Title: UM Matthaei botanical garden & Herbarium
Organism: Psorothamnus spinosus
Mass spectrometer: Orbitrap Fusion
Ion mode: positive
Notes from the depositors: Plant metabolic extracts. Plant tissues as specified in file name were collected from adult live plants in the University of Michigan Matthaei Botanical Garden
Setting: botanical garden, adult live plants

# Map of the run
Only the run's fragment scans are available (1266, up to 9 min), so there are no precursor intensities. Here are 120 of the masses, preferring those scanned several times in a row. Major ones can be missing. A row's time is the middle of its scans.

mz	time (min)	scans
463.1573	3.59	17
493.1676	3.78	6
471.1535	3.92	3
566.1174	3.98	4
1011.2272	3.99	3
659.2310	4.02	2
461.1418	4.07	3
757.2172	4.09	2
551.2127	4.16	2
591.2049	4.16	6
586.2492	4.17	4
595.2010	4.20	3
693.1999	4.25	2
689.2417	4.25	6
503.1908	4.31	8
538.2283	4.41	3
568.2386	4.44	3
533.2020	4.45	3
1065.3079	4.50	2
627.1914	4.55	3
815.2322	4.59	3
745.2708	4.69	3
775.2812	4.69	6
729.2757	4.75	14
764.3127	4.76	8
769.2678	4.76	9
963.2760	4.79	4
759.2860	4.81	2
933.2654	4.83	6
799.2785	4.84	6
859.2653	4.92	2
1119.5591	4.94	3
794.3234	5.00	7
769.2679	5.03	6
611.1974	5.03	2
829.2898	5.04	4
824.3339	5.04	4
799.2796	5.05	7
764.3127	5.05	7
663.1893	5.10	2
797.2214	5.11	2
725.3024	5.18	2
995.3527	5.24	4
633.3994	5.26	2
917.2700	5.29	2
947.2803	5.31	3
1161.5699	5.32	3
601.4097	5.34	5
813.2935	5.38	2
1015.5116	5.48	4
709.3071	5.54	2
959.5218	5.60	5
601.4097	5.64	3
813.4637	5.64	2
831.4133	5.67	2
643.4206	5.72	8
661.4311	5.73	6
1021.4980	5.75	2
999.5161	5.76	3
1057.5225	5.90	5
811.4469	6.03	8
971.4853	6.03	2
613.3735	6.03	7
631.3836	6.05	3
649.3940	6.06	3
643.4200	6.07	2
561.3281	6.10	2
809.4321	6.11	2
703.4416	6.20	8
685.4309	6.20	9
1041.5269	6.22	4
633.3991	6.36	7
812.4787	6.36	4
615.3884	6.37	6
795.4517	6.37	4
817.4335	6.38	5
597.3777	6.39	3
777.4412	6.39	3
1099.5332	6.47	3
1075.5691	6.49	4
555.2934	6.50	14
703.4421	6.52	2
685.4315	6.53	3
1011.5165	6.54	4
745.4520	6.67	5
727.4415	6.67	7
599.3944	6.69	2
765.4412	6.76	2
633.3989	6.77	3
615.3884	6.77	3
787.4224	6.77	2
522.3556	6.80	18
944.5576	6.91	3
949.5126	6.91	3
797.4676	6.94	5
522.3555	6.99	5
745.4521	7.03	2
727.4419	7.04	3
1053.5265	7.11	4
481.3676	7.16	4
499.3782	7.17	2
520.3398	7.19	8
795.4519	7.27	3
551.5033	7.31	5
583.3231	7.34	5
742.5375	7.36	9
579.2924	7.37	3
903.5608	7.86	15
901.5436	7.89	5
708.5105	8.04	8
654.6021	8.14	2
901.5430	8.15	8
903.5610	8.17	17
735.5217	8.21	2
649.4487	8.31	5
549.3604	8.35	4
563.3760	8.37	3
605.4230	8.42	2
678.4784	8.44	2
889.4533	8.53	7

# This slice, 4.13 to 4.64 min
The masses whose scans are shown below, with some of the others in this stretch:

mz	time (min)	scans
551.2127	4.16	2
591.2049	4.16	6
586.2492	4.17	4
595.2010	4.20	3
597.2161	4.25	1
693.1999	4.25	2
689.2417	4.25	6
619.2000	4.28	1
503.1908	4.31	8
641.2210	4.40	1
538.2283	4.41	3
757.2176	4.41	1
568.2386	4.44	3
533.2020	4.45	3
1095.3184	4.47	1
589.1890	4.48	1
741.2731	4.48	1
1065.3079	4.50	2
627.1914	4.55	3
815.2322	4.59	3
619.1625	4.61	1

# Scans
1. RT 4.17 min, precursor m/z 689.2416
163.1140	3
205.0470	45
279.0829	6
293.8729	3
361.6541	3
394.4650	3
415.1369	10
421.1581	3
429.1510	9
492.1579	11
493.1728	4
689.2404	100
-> Ion C32H42NaO15+, likely [M+Na]+ of C32H42O15; structure open.
Annotated peaks:
689.2404 C32H42NaO15+ precursor
493.1728 C24H29O11+ (C8H13NaO4 lost)
429.1510 C21H26NaO8+
415.1369 C20H24NaO8+
279.0829 C12H16NaO6+
205.0470 C9H10NaO4+
Possible structures for C32H42O15 [M+Na]+ (probability):
13% COc1cc(C(O)C(CO)Oc2c(OC)cc(C(O)C(CO)Oc3c(OC)cc(C(O)C(O)CO)cc3OC)cc2OC)ccc1O (in silico)
87% not listed

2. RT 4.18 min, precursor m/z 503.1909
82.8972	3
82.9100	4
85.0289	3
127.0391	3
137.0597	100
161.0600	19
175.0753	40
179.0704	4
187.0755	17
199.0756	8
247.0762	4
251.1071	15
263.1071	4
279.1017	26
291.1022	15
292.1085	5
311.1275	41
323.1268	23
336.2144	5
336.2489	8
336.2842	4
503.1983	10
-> The ion is C26H31O10+.
Annotated peaks:
323.1268 C20H19O4+ (C6H12O6 lost)
311.1275 C19H19O4+ (C7H12O6 lost)
291.1022 C19H15O3+
279.1017 C18H15O3+
251.1071 C17H15O2+
199.0756 C13H11O2+
187.0755 C12H11O2+
175.0753 C11H11O2+
161.0600 C10H9O2+
137.0597 C8H9O2+

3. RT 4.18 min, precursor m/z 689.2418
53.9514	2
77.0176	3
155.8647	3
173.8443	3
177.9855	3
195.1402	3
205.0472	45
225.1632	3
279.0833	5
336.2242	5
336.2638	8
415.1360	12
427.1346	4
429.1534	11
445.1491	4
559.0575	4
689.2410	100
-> Ion C32H42NaO15+, likely [M+Na]+ of C32H42O15; structure open.
Annotated peaks:
689.2410 C32H42NaO15+ precursor
427.1346 C21H24NaO8+
415.1360 C20H24NaO8+
279.0833 C12H16NaO6+
225.1632 C17H21+
205.0472 C9H10NaO4+
Possible structures for C32H42O15 [M+Na]+ (probability):
13% COc1cc(C(O)C(CO)Oc2c(OC)cc(C(O)C(CO)Oc3c(OC)cc(C(O)C(O)CO)cc3OC)cc2OC)ccc1O (in silico)
87% not listed

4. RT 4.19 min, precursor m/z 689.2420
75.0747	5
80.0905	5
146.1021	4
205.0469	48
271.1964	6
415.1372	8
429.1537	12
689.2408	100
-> Ion formula probably C32H42NaO15+.
Annotated peaks:
689.2408 C32H42NaO15+ precursor
205.0469 C9H10NaO4+

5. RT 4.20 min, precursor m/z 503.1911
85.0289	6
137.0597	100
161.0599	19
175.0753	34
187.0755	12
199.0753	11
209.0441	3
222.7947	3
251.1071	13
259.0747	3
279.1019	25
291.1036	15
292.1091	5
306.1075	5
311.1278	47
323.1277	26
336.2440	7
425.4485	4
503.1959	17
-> The ion is C26H31O10+.
Annotated peaks:
503.1959 C26H31O10+ precursor
323.1277 C20H19O4+ (C6H12O6 lost)
311.1278 C19H19O4+ (C7H12O6 lost)
279.1019 C18H15O3+
251.1071 C17H15O2+
199.0753 C13H11O2+
187.0755 C12H11O2+
175.0753 C11H11O2+
161.0599 C10H9O2+
137.0597 C8H9O2+
85.0289 C4H5O2+

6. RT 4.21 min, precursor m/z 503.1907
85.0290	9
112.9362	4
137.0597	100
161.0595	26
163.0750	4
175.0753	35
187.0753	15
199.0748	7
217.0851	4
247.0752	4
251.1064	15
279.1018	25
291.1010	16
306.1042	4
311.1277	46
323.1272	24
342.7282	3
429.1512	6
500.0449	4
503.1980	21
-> The ion is C26H31O10+.
Annotated peaks:
323.1272 C20H19O4+ (C6H12O6 lost)
311.1277 C19H19O4+ (C7H12O6 lost)
291.1010 C19H15O3+
279.1018 C18H15O3+
251.1064 C17H15O2+
247.0752 C17H11O2+
199.0748 C13H11O2+
187.0753 C12H11O2+
175.0753 C11H11O2+
163.0750 C10H11O2+
161.0595 C10H9O2+
137.0597 C8H9O2+
85.0290 C4H5O2+

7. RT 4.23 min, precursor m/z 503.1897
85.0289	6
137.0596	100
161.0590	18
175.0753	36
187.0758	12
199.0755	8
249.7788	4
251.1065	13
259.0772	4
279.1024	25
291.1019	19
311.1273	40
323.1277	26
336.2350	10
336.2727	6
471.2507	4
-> The ion is C26H31O10+.
Annotated peaks:
323.1277 C20H19O4+ (C6H12O6 lost)
311.1273 C19H19O4+ (C7H12O6 lost)
291.1019 C19H15O3+
279.1024 C18H15O3+
251.1065 C17H15O2+
199.0755 C13H11O2+
187.0758 C12H11O2+
175.0753 C11H11O2+
161.0590 C10H9O2+
137.0596 C8H9O2+
85.0289 C4H5O2+

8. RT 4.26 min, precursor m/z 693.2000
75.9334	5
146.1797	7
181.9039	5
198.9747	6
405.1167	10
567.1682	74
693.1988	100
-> Ion formula probably C30H38NaO17+.
Annotated peaks:
693.1988 C30H38NaO17+ precursor
567.1682 C24H32NaO14+ (C6H6O3 lost)
Possible structures for C30H38O17 [M+Na]+ (probability):
11% COc1ccc(OC2OCC(OC(C)=O)C(OC3OC(COC(C)=O)C(OC(C)=O)C(OC(C)=O)C3OC(C)=O)C2OC(C)=O)cc1
89% not listed

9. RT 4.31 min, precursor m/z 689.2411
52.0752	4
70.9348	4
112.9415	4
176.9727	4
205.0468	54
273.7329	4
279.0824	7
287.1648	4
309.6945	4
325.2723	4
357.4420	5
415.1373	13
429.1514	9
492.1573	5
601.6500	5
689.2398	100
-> Ion C32H42NaO15+, likely [M+Na]+ of C32H42O15; structure open.
Annotated peaks:
689.2398 C32H42NaO15+ precursor
429.1514 C21H26NaO8+
287.1648 C18H23O3+
205.0468 C9H10NaO4+
Possible structures for C32H42O15 [M+Na]+ (probability):
13% COc1cc(C(O)C(CO)Oc2c(OC)cc(C(O)C(CO)Oc3c(OC)cc(C(O)C(O)CO)cc3OC)cc2OC)ccc1O (in silico)
87% not listed

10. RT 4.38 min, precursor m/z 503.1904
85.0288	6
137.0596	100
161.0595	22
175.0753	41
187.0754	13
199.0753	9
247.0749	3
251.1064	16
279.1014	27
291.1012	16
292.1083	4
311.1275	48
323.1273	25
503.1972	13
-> The ion is C26H31O10+.
Annotated peaks:
503.1972 C26H31O10+ precursor
323.1273 C20H19O4+ (C6H12O6 lost)
311.1275 C19H19O4+ (C7H12O6 lost)
291.1012 C19H15O3+
279.1014 C18H15O3+
251.1064 C17H15O2+
199.0753 C13H11O2+
187.0754 C12H11O2+
175.0753 C11H11O2+
161.0595 C10H9O2+
137.0596 C8H9O2+
85.0288 C4H5O2+

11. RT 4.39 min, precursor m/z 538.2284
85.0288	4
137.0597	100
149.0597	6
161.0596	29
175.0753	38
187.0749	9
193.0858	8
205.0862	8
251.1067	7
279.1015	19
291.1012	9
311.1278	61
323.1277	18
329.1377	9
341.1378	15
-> Tentatively COc1cc(C2Oc3c(OC)cc(C=CCO)cc3C2COC2OC(CO)C(O)C(O)C2O)ccc1O or a related isomer (C26H32O11, [M+NH4]+). Likely class: 2-arylbenzofuran flavonoids.
Annotated peaks:
341.1378 C20H21O5+ (C6H15NO6 lost)
329.1377 C19H21O5+
311.1278 C19H19O4+
291.1012 C19H15O3+
279.1015 C18H15O3+
251.1067 C17H15O2+
205.0862 C12H13O3+
193.0858 C11H13O3+
187.0749 C12H11O2+
175.0753 C11H11O2+
161.0596 C10H9O2+
149.0597 C9H9O2+
137.0597 C8H9O2+

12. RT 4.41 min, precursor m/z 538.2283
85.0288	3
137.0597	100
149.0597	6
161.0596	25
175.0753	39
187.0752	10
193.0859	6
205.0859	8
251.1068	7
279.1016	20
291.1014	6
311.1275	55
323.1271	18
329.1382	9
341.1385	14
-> Neutral formula C26H32O11 ([M+NH4]+); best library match Dehydrodiconiferyl alcohol 4-O-beta-D-glucopyranoside, SMILES c1c(C2Oc3c(OC)cc(C=CCO)cc3C2CO)ccc(OC2OC(CO)C(O)C(O)C2O)c1OC. Isomers are not excluded. Compound class: 2-arylbenzofuran flavonoids.
Annotated peaks:
341.1385 C20H21O5+ (C6H15NO6 lost)
329.1382 C19H21O5+
311.1275 C19H19O4+
291.1014 C19H15O3+
279.1016 C18H15O3+
251.1068 C17H15O2+
205.0859 C12H13O3+
193.0859 C11H13O3+
187.0752 C12H11O2+
175.0753 C11H11O2+
161.0596 C10H9O2+
149.0597 C9H9O2+
137.0597 C8H9O2+
85.0288 C4H5O2+

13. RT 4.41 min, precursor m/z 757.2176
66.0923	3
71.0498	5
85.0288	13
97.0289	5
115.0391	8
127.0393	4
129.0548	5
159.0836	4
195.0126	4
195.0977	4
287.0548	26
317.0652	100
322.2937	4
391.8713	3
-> The ion is C33H41O20+. Likely class: Flavonoids.
Annotated peaks:
317.0652 C16H13O7+
287.0548 C15H11O6+
129.0548 C6H9O3+
127.0393 C6H7O3+
115.0391 C5H7O3+
97.0289 C5H5O2+
85.0288 C4H5O2+
71.0498 C4H7O+

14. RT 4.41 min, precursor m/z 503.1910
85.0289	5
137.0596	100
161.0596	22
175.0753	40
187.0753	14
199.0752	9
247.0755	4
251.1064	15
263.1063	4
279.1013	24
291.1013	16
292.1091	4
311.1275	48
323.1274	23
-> The ion is C26H31O10+.
Annotated peaks:
323.1274 C20H19O4+ (C6H12O6 lost)
311.1275 C19H19O4+ (C7H12O6 lost)
291.1013 C19H15O3+
279.1013 C18H15O3+
263.1063 C18H15O2+
251.1064 C17H15O2+
199.0752 C13H11O2+
187.0753 C12H11O2+
175.0753 C11H11O2+
161.0596 C10H9O2+
137.0596 C8H9O2+
85.0289 C4H5O2+

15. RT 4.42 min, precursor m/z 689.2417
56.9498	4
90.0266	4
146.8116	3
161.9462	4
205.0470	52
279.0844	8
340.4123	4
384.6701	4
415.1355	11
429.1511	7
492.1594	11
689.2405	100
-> Ion C32H42NaO15+, likely [M+Na]+ of C32H42O15; structure open.
Annotated peaks:
689.2405 C32H42NaO15+ precursor
492.1594 C22H29NaO11+•
429.1511 C21H26NaO8+
415.1355 C20H24NaO8+
279.0844 C12H16NaO6+
205.0470 C9H10NaO4+
Possible structures for C32H42O15 [M+Na]+ (probability):
13% COc1cc(C(O)C(CO)Oc2c(OC)cc(C(O)C(CO)Oc3c(OC)cc(C(O)C(O)CO)cc3OC)cc2OC)ccc1O (in silico)
87% not listed

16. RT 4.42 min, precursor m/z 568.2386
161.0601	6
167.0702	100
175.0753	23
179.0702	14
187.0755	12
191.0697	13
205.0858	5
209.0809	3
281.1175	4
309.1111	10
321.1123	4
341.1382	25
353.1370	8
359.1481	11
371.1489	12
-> Tentatively Scorzonoside, COc1cc(C2Oc3c(OC)cc(C=CCO)cc3C2CO)cc(OC)c1OC1OC(CO)C(O)C(O)C1O or a related isomer (C27H34O12, [M+NH4]+). Likely class: 2-arylbenzofuran flavonoids.
Annotated peaks:
371.1489 C21H23O6+ (C6H15NO6 lost)
359.1481 C20H23O6+
341.1382 C20H21O5+
309.1111 C19H17O4+
281.1175 C18H17O3+
205.0858 C12H13O3+
191.0697 C11H11O3+
187.0755 C12H11O2+
179.0702 C10H11O3+
175.0753 C11H11O2+
167.0702 C9H11O3+
161.0601 C10H9O2+
Possible structures for C27H34O12 [M+NH4]+ (probability):
13% Scorzonoside, COc1cc(C2Oc3c(OC)cc(C=CCO)cc3C2CO)cc(OC)c1OC1OC(CO)C(O)C(O)C1O
4% COc1cc(C2Oc3c(OC)cc(C=CCO)cc3C2COC2OC(CO)C(O)C(O)C2O)cc(OC)c1O
83% not listed

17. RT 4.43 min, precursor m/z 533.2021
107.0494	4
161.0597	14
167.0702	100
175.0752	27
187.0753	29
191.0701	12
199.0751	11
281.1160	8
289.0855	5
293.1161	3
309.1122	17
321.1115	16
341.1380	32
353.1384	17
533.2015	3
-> Comes out with scan 16, and together they fit one molecule, C27H34O12, as [M+NH4]+ there and [M+H-H2O]+ here. Without that clue: Tentatively COc1cc(C2Oc3c(OC)cc(C=CCO)cc3C2COC2OC(CO)C(O)C(O)C2O)cc(OC)c1O or a related isomer (C27H34O12, [M+H-H2O]+). Likely class: 2-arylbenzofuran flavonoids.
Annotated peaks:
533.2015 C27H33O11+ precursor
353.1384 C21H21O5+ (C6H12O6 lost)
341.1380 C20H21O5+ (C7H12O6 lost)
321.1115 C20H17O4+
309.1122 C19H17O4+
289.0855 C19H13O3+
281.1160 C18H17O3+
199.0751 C13H11O2+
191.0701 C11H11O3+
187.0753 C12H11O2+
175.0752 C11H11O2+
167.0702 C9H11O3+
161.0597 C10H9O2+

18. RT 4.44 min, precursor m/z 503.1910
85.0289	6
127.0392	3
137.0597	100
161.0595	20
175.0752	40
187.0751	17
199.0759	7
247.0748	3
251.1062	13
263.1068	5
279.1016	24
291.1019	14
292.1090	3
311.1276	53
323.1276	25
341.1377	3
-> The ion is C26H31O10+.
Annotated peaks:
323.1276 C20H19O4+ (C6H12O6 lost)
311.1276 C19H19O4+ (C7H12O6 lost)
291.1019 C19H15O3+
279.1016 C18H15O3+
263.1068 C18H15O2+
251.1062 C17H15O2+
199.0759 C13H11O2+
187.0751 C12H11O2+
175.0752 C11H11O2+
161.0595 C10H9O2+
137.0597 C8H9O2+
85.0289 C4H5O2+

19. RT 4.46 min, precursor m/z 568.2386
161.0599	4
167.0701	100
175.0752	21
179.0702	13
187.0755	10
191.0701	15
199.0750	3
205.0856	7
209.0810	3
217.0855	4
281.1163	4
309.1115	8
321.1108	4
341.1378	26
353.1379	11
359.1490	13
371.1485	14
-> Tentatively Scorzonoside, COc1cc(C2Oc3c(OC)cc(C=CCO)cc3C2CO)cc(OC)c1OC1OC(CO)C(O)C(O)C1O or a related isomer (C27H34O12, [M+NH4]+). Likely class: 2-arylbenzofuran flavonoids.
Annotated peaks:
371.1485 C21H23O6+ (C6H15NO6 lost)
359.1490 C20H23O6+
341.1378 C20H21O5+
309.1115 C19H17O4+
205.0856 C12H13O3+
191.0701 C11H11O3+
187.0755 C12H11O2+
179.0702 C10H11O3+
175.0752 C11H11O2+
167.0701 C9H11O3+
161.0599 C10H9O2+
Possible structures for C27H34O12 [M+NH4]+ (probability):
13% Scorzonoside, COc1cc(C2Oc3c(OC)cc(C=CCO)cc3C2CO)cc(OC)c1OC1OC(CO)C(O)C(O)C1O
4% COc1cc(C2Oc3c(OC)cc(C=CCO)cc3C2COC2OC(CO)C(O)C(O)C2O)cc(OC)c1O
83% not listed

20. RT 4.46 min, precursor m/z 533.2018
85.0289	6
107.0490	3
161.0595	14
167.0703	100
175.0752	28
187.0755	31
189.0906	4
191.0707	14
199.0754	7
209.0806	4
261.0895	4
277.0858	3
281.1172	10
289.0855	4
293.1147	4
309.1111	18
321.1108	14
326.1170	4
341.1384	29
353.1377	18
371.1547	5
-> Appears at about the same time as scan 16, and together they fit one molecule, C27H34O12, as [M+NH4]+ there and [M+H-H2O]+ here. Without that clue: Tentatively COc1cc(C2Oc3c(OC)cc(C=CCO)cc3C2COC2OC(CO)C(O)C(O)C2O)cc(OC)c1O or a related isomer (C27H34O12, [M+H-H2O]+). Likely class: 2-arylbenzofuran flavonoids.
Annotated peaks:
353.1377 C21H21O5+ (C6H12O6 lost)
341.1384 C20H21O5+ (C7H12O6 lost)
321.1108 C20H17O4+
309.1111 C19H17O4+
289.0855 C19H13O3+
281.1172 C18H17O3+
199.0754 C13H11O2+
191.0707 C11H11O3+
189.0906 C12H13O2+
187.0755 C12H11O2+
175.0752 C11H11O2+
167.0703 C9H11O3+
161.0595 C10H9O2+
85.0289 C4H5O2+

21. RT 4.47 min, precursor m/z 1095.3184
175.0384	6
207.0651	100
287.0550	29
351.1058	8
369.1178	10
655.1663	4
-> Ion C49H59O28+, likely [M+H]+ of C49H58O28; structure open. Likely class: Flavonoids.
Annotated peaks:
369.1178 C17H21O9+
287.0550 C15H11O6+
207.0651 C11H11O4+
175.0384 C10H7O3+

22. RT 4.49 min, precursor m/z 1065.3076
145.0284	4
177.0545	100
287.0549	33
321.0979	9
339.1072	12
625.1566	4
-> Ion C48H57O27+, likely [M+H]+ of C48H56O27; structure open. Likely class: Flavonoids.
Annotated peaks:
625.1566 C31H29O14+
339.1072 C16H19O8+
321.0979 C16H17O7+
287.0549 C15H11O6+
177.0545 C10H9O3+
145.0284 C9H5O2+

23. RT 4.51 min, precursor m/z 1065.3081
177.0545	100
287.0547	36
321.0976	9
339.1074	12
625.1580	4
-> Ion C48H57O27+, likely [M+H]+ of C48H56O27; structure open.
Annotated peaks:
339.1074 C16H19O8+
321.0976 C16H17O7+
287.0547 C15H11O6+
177.0545 C10H9O3+

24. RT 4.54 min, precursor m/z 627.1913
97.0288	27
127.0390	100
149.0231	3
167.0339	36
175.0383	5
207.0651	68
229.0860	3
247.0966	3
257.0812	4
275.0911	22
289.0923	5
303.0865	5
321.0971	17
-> The ion is C28H35O16+. Likely class: Cinnamic acids and derivatives.
Annotated peaks:
321.0971 C16H17O7+
303.0865 C16H15O6+
289.0923 C12H17O8+
275.0911 C15H15O5+
257.0812 C15H13O4+
207.0651 C11H11O4+
175.0383 C10H7O3+
167.0339 C8H7O4+
127.0390 C6H7O3+
97.0288 C5H5O2+

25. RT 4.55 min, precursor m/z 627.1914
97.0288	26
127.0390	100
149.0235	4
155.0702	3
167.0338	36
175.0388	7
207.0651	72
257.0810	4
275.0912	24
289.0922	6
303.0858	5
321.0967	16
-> The ion is C28H35O16+. Likely class: Cinnamic acids and derivatives.
Annotated peaks:
321.0967 C16H17O7+
303.0858 C16H15O6+
289.0922 C12H17O8+
275.0912 C15H15O5+
207.0651 C11H11O4+
175.0388 C10H7O3+
167.0338 C8H7O4+
127.0390 C6H7O3+
97.0288 C5H5O2+

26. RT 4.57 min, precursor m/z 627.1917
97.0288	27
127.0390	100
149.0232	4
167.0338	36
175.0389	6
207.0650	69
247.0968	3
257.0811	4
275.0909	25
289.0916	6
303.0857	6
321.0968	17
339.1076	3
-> Ion C28H35O16+, likely [M+H]+ of C28H34O16; structure open. Likely class: Cinnamic acids and derivatives.
Annotated peaks:
321.0968 C16H17O7+
303.0857 C16H15O6+
289.0916 C12H17O8+
275.0909 C15H15O5+
257.0811 C15H13O4+
207.0650 C11H11O4+
175.0389 C10H7O3+
167.0338 C8H7O4+
149.0232 C8H5O3+
127.0390 C6H7O3+
97.0288 C5H5O2+
Possible structures for C28H34O16 [M+H]+ (probability):
11% COc1cc(C=CC(=O)OCC2(O)COC(OCC3OC(Oc4c(C)occc4=O)C(O)C(O)C3O)C2O)cc(OC)c1O (in silico)
3% COc1cc(C=CC(=O)OCC2(O)COC(OC3C(Oc4c(C)occc4=O)OC(CO)C(O)C3O)C2O)cc(OC)c1O (in silico)
86% not listed

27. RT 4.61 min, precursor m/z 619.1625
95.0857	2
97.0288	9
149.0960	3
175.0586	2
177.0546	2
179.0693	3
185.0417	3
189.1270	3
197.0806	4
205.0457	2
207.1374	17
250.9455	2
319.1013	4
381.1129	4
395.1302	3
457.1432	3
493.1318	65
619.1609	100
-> Ion C27H32NaO15+, likely [M+Na]+ of C27H32O15; structure open.
Annotated peaks:
619.1609 C27H32NaO15+ precursor
493.1318 C21H26NaO12+ (C6H6O3 lost)
381.1129 C25H17O4+
207.1374 C13H19O2+
197.0806 C10H13O4+
189.1270 C13H17O+
185.0417 C6H10NaO5+
149.0960 C10H13O+
97.0288 C5H5O2+
Possible structures for C27H32O15 [M+Na]+ (probability):
26% COc1cc(C=CC(=O)OCC2(O)COC(OCC3OC(Oc4c(C)occc4=O)C(O)C(O)C3O)C2O)ccc1O
74% not listed

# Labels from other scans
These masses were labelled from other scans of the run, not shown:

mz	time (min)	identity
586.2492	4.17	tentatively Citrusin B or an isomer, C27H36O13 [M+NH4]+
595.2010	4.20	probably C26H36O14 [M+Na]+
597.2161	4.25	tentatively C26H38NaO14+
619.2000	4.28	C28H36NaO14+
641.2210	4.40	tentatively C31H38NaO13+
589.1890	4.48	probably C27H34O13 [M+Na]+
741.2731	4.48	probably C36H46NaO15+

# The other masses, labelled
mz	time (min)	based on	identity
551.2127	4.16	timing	probably [M+H-H2O]+ of the molecule that gives 586.2492 (tentatively Citrusin B or an isomer)
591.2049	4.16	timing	probably [M+Na]+ of the molecule that gives 586.2492 (tentatively Citrusin B or an isomer)
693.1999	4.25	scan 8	tentatively C30H38NaO17+
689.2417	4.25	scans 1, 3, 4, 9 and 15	probably C32H42O15 [M+Na]+
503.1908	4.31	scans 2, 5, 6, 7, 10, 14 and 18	C26H31O10+
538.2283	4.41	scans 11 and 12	putatively Dehydrodiconiferyl alcohol 4-O-beta-D-glucopyranoside or an isomer, C26H32O11 [M+NH4]+
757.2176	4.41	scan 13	C33H41O20+
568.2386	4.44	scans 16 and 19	tentatively Scorzonoside or an isomer, C27H34O12 [M+NH4]+
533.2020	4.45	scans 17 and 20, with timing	tentatively COc1cc(C2Oc3c(OC)cc(C=CCO)cc3C2COC2OC(CO)C(O)C(O)C2O)cc(OC)c1O or an isomer, C27H34O12 [M+H-H2O]+, though it may just be [M+H-H2O]+ of the molecule that gives 568.2386 (tentatively Scorzonoside or an isomer)
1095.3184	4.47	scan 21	probably C49H58O28 [M+H]+
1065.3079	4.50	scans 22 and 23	probably C48H56O27 [M+H]+
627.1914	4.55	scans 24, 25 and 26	probably C28H34O16 [M+H]+
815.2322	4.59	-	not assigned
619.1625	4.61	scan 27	probably C27H32O15 [M+Na]+

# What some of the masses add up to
- At 4.17 min, 3 masses probably come from one molecule, tentatively Citrusin B or an isomer (C27H36O13): 586.2492 [M+NH4]+, 591.2049 [M+Na]+ and 551.2127 [M+H-H2O]+.